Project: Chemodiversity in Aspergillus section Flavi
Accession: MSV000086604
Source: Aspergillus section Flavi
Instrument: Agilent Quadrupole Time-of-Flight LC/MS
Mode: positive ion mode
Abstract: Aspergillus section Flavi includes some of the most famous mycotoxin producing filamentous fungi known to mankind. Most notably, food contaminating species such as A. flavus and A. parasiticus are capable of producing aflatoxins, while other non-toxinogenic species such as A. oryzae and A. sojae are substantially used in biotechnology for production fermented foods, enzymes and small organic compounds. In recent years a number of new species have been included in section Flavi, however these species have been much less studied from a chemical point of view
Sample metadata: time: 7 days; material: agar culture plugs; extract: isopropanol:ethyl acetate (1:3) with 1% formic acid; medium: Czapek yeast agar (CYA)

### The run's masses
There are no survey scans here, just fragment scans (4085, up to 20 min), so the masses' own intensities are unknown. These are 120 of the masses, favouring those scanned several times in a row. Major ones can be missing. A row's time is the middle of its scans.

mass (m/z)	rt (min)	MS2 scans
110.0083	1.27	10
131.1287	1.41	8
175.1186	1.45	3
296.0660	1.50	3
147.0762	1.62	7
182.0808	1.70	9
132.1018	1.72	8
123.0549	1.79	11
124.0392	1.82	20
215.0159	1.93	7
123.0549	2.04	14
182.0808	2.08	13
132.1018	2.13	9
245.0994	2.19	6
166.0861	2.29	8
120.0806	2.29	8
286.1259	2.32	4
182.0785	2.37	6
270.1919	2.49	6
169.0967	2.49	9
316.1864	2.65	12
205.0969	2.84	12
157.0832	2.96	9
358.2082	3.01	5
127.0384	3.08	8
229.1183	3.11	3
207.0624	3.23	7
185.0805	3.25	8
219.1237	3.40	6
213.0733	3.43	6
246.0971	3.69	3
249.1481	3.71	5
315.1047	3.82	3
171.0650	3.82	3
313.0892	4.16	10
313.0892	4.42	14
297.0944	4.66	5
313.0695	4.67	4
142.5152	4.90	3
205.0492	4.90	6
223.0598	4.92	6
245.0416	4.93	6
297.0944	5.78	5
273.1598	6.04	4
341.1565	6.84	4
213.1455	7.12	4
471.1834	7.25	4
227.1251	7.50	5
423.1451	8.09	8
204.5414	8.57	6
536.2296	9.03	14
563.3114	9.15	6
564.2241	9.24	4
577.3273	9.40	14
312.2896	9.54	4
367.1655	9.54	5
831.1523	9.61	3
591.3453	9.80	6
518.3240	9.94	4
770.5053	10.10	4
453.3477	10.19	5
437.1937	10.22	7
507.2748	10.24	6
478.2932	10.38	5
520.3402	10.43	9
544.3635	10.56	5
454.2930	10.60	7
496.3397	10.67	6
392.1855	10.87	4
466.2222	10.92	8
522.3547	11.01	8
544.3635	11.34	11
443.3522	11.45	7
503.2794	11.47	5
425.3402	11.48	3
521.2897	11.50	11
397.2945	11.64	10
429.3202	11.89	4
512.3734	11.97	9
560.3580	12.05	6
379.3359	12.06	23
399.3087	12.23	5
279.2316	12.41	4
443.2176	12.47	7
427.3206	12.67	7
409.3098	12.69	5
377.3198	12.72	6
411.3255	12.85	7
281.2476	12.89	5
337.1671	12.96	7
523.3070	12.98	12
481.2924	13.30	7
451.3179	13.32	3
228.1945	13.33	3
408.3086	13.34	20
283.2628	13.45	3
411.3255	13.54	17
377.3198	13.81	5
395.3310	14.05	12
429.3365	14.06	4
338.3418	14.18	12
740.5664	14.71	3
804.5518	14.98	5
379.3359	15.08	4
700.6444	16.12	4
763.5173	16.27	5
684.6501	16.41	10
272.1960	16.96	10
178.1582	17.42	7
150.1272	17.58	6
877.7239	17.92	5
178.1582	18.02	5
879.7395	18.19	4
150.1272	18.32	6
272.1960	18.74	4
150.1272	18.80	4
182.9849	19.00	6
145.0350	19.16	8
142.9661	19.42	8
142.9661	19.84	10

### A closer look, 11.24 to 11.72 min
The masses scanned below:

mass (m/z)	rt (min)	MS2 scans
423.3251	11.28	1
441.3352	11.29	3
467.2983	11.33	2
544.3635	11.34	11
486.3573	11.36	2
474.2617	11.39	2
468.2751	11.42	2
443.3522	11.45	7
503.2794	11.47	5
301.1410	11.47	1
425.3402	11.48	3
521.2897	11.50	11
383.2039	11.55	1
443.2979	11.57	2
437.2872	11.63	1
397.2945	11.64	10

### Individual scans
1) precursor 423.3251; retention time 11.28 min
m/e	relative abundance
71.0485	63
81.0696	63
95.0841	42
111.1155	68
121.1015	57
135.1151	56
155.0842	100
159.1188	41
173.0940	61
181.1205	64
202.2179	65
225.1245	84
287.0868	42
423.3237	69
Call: Ion formula probably C29H43O2+.

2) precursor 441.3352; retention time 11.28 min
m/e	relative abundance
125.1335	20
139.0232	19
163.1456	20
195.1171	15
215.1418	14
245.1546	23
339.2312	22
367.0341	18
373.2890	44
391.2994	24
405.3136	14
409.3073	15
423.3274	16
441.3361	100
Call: Composition C29H45O3+; not identified further.

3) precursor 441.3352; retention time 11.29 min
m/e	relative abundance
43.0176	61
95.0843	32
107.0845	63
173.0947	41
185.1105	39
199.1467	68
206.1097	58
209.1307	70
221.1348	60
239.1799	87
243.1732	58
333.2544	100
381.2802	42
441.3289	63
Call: By mass alone: 43.0176 C2H3O+.

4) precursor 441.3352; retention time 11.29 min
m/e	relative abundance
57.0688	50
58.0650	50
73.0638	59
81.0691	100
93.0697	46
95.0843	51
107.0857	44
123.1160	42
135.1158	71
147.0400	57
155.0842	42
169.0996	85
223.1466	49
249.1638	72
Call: Ion formula probably C29H45O3+.

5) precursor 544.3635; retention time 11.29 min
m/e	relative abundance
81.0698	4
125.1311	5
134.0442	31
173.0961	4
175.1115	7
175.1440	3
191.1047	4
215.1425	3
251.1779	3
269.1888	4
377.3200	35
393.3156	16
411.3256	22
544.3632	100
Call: Ion formula probably C32H50NO6+.
Assigned peaks: 81.0698 C6H9+ | 134.0442 C4H8NO4+ | 173.0961 C12H13O+ | 175.1115 C12H15O+ | 215.1425 C15H19O+ | 269.1888 C19H25O+ | 377.3200 C28H41+ | 393.3156 C28H41O+ | 411.3256 C28H43O2+ | 544.3632 C32H50NO6+ precursor

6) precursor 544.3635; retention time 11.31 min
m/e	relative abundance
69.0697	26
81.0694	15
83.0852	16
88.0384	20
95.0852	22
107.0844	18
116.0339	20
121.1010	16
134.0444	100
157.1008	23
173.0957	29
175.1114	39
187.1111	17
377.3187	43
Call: C32H50NO6+; most likely C32H49NO6 as [M+H]+. No structure assigned.
Assigned peaks: 69.0697 C5H9+ | 81.0694 C6H9+ | 83.0852 C6H11+ | 88.0384 C3H6NO2+ | 95.0852 C7H11+ | 107.0844 C8H11+ | 116.0339 C4H6NO3+ | 121.1010 C9H13+ | 134.0444 C4H8NO4+ | 157.1008 C12H13+ | 173.0957 C12H13O+ | 175.1114 C12H15O+ | 187.1111 C13H15O+ | 377.3187 C28H41+

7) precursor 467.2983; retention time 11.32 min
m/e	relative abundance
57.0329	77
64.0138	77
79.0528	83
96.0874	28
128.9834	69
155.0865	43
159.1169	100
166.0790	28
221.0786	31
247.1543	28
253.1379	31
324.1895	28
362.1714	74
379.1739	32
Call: Ion formula probably C24H44NaO7+. Another ion of the same compound would help confirm this.

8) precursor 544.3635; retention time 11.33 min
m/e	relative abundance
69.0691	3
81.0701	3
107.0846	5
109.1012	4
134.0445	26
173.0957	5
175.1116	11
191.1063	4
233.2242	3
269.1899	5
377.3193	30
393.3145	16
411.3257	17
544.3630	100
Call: Ion formula probably C32H50NO6+.
Assigned peaks: 69.0691 C5H9+ | 81.0701 C6H9+ | 107.0846 C8H11+ | 109.1012 C8H13+ | 134.0445 C4H8NO4+ | 173.0957 C12H13O+ | 175.1116 C12H15O+ | 191.1063 C12H15O2+ | 269.1899 C19H25O+ | 377.3193 C28H41+ | 393.3145 C28H41O+ | 411.3257 C28H43O2+ | 544.3630 C32H50NO6+ precursor

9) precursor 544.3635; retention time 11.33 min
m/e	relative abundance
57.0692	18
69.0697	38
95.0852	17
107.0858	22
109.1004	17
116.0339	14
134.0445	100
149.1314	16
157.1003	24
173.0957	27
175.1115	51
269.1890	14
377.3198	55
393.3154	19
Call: C32H50NO6+; most likely C32H49NO6 as [M+H]+. No structure assigned.
Assigned peaks: 57.0692 C4H9+ | 69.0697 C5H9+ | 95.0852 C7H11+ | 107.0858 C8H11+ | 109.1004 C8H13+ | 116.0339 C4H6NO3+ | 134.0445 C4H8NO4+ | 149.1314 C11H17+ | 157.1003 C12H13+ | 173.0957 C12H13O+ | 175.1115 C12H15O+ | 269.1890 C19H25O+ | 377.3198 C28H41+ | 393.3154 C28H41O+

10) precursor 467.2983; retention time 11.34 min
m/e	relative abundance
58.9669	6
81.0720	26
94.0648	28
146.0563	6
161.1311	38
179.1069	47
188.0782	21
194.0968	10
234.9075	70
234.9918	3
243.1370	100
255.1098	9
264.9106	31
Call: Ion formula probably C24H44NaO7+. Another ion of the same compound would help confirm this.
Assigned peaks: 161.1311 C12H17+ | 179.1069 C11H15O2+ | 243.1370 C16H19O2+

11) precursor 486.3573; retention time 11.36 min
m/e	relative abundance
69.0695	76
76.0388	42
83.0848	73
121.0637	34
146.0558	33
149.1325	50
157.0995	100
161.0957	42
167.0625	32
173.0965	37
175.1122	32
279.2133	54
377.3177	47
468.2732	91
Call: Ion formula probably C30H48NO4+.

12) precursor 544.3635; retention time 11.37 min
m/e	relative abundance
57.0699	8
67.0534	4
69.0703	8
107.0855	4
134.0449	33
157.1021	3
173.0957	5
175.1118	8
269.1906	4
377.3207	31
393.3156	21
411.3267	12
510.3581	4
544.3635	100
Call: Ion formula probably C32H50NO6+.
Assigned peaks: 57.0699 C4H9+ | 67.0534 C5H7+ | 69.0703 C5H9+ | 107.0855 C8H11+ | 134.0449 C4H8NO4+ | 173.0957 C12H13O+ | 175.1118 C12H15O+ | 377.3207 C28H41+ | 393.3156 C28H41O+ | 544.3635 C32H50NO6+ precursor

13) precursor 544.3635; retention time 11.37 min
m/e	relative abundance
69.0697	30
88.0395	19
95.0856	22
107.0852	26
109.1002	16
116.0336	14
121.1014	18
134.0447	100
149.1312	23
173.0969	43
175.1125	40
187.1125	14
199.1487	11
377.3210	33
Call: C32H50NO6+; most likely C32H49NO6 as [M+H]+. No structure assigned.
Assigned peaks: 69.0697 C5H9+ | 88.0395 C3H6NO2+ | 95.0856 C7H11+ | 107.0852 C8H11+ | 109.1002 C8H13+ | 116.0336 C4H6NO3+ | 121.1014 C9H13+ | 134.0447 C4H8NO4+ | 149.1312 C11H17+ | 199.1487 C15H19+

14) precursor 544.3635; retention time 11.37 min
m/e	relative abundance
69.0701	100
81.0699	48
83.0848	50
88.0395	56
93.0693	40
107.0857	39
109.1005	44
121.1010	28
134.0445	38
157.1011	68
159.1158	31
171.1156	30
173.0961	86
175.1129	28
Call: C32H50NO6+; most likely C32H49NO6 as [M+H]+. No structure assigned.
Assigned peaks: 69.0701 C5H9+ | 81.0699 C6H9+ | 83.0848 C6H11+ | 88.0395 C3H6NO2+ | 93.0693 C7H9+ | 107.0857 C8H11+ | 109.1005 C8H13+ | 121.1010 C9H13+ | 134.0445 C4H8NO4+ | 157.1011 C12H13+ | 159.1158 C12H15+ | 171.1156 C13H15+ | 173.0961 C12H13O+

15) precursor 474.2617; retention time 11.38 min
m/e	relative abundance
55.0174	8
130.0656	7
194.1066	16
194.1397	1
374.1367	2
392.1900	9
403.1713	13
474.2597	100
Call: C28H37NNaO4+; most likely C28H37NO4 as [M+Na]+. No structure assigned. Another ion of the same compound would help confirm this.
Assigned peaks: 55.0174 C3H3O+ | 130.0656 C9H8N+ | 374.1367 C21H21NNaO4+ | 474.2597 C28H37NNaO4+ precursor

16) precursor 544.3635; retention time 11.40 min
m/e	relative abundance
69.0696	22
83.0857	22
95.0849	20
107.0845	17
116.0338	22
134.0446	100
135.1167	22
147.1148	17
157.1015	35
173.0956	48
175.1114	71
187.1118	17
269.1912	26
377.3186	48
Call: C32H50NO6+; most likely C32H49NO6 as [M+H]+. No structure assigned.
Assigned peaks: 69.0696 C5H9+ | 83.0857 C6H11+ | 95.0849 C7H11+ | 107.0845 C8H11+ | 116.0338 C4H6NO3+ | 134.0446 C4H8NO4+ | 135.1167 C10H15+ | 157.1015 C12H13+ | 173.0956 C12H13O+ | 175.1114 C12H15O+ | 187.1118 C13H15O+ | 377.3186 C28H41+

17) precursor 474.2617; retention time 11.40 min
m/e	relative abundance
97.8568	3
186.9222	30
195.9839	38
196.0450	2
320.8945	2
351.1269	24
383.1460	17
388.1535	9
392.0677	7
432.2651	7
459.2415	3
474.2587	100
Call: Composition C28H37NNaO4+; not identified further. Another ion of the same compound would help confirm this.

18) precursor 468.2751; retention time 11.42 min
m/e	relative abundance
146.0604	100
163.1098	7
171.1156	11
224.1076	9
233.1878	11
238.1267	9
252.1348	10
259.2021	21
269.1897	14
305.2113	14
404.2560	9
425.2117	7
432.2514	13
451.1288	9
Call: Ion formula probably C28H38NO5+. This scan alone may not settle the call.
Assigned peaks: 146.0604 C9H8NO+ | 171.1156 C13H15+ | 269.1897 C19H25O+ | 305.2113 C19H29O3+ | 432.2514 C28H34NO3+ loss of 2 H2O

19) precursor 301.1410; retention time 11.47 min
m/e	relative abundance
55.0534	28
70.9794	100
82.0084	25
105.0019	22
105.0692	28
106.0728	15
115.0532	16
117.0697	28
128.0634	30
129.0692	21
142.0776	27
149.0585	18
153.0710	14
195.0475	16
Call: Ion formula probably C16H22NaO4+.

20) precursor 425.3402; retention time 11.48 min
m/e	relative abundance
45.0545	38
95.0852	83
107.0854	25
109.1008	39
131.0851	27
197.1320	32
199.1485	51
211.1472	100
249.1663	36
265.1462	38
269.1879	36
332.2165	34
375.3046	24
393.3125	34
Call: Ion formula probably C29H45O2+.

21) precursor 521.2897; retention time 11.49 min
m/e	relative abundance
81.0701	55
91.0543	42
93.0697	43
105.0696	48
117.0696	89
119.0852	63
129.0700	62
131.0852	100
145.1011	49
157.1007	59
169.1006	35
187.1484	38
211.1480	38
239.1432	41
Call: Composition C32H41O6+; not identified further. This scan alone may not settle the call.
Assigned peaks: 81.0701 C6H9+ | 91.0543 C7H7+ | 93.0697 C7H9+ | 105.0696 C8H9+ | 117.0696 C9H9+ | 119.0852 C9H11+ | 129.0700 C10H9+ | 131.0852 C10H11+ | 145.1011 C11H13+ | 157.1007 C12H13+ | 169.1006 C13H13+ | 187.1484 C14H19+ | 211.1480 C16H19+ | 239.1432 C17H19O+

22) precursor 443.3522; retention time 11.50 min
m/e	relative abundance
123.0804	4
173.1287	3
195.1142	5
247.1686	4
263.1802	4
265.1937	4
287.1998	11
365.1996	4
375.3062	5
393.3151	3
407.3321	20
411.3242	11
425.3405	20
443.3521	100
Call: Composition C29H47O3+; not identified further.

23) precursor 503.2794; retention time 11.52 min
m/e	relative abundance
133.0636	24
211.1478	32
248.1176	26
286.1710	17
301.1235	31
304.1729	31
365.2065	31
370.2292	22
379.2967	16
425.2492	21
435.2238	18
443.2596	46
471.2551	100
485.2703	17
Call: Ion formula probably C32H39O5+. Another ion of the same compound would help confirm this.

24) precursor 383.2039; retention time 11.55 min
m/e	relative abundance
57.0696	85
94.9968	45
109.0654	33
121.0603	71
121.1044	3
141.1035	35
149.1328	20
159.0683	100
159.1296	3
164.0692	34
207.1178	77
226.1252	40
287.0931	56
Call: Ion formula probably C18H32NaO7+. This scan alone may not settle the call. Some main peaks are unassigned, so the spectrum may be mixed.

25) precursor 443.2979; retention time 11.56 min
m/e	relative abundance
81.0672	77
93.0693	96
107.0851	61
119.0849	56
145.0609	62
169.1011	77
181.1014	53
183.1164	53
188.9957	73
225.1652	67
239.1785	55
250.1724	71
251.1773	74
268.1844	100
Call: By mass alone: 169.1011 C13H13+, 145.0609 C5H9N2O3+, 119.0849 C9H11+, 107.0851 C8H11+, 93.0693 C7H9+.

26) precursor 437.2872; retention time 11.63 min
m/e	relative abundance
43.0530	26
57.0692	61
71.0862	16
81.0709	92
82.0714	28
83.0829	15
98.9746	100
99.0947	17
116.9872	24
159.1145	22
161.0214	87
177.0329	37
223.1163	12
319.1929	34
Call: Composition C23H42NaO6+; not identified further. Another ion of the same compound would help confirm this.

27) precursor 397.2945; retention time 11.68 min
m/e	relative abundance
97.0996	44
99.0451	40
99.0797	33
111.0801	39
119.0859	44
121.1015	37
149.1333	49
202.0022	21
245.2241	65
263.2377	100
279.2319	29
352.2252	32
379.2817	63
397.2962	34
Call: Composition C23H41O5+; not identified further.

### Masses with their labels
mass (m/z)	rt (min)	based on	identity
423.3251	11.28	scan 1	tentatively C29H43O2+
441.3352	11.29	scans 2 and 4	probably C29H45O3+
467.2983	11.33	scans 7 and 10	tentatively C24H44NaO7+
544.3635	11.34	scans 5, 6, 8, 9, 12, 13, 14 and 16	probably C32H49NO6 [M+H]+
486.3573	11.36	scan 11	tentatively C30H48NO4+
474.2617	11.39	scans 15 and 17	probably C28H37NO4 [M+Na]+
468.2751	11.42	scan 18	tentatively C28H38NO5+
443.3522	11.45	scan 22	probably C29H47O3+
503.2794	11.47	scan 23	tentatively C32H39O5+
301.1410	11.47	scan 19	tentatively C16H22NaO4+
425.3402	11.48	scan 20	tentatively C29H45O2+
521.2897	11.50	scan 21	probably C32H41O6+
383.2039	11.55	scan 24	tentatively C18H32NaO7+ (the spectrum may be mixed)
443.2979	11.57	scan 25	unassigned
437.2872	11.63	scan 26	probably C23H42NaO6+
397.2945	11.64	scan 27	probably C23H41O5+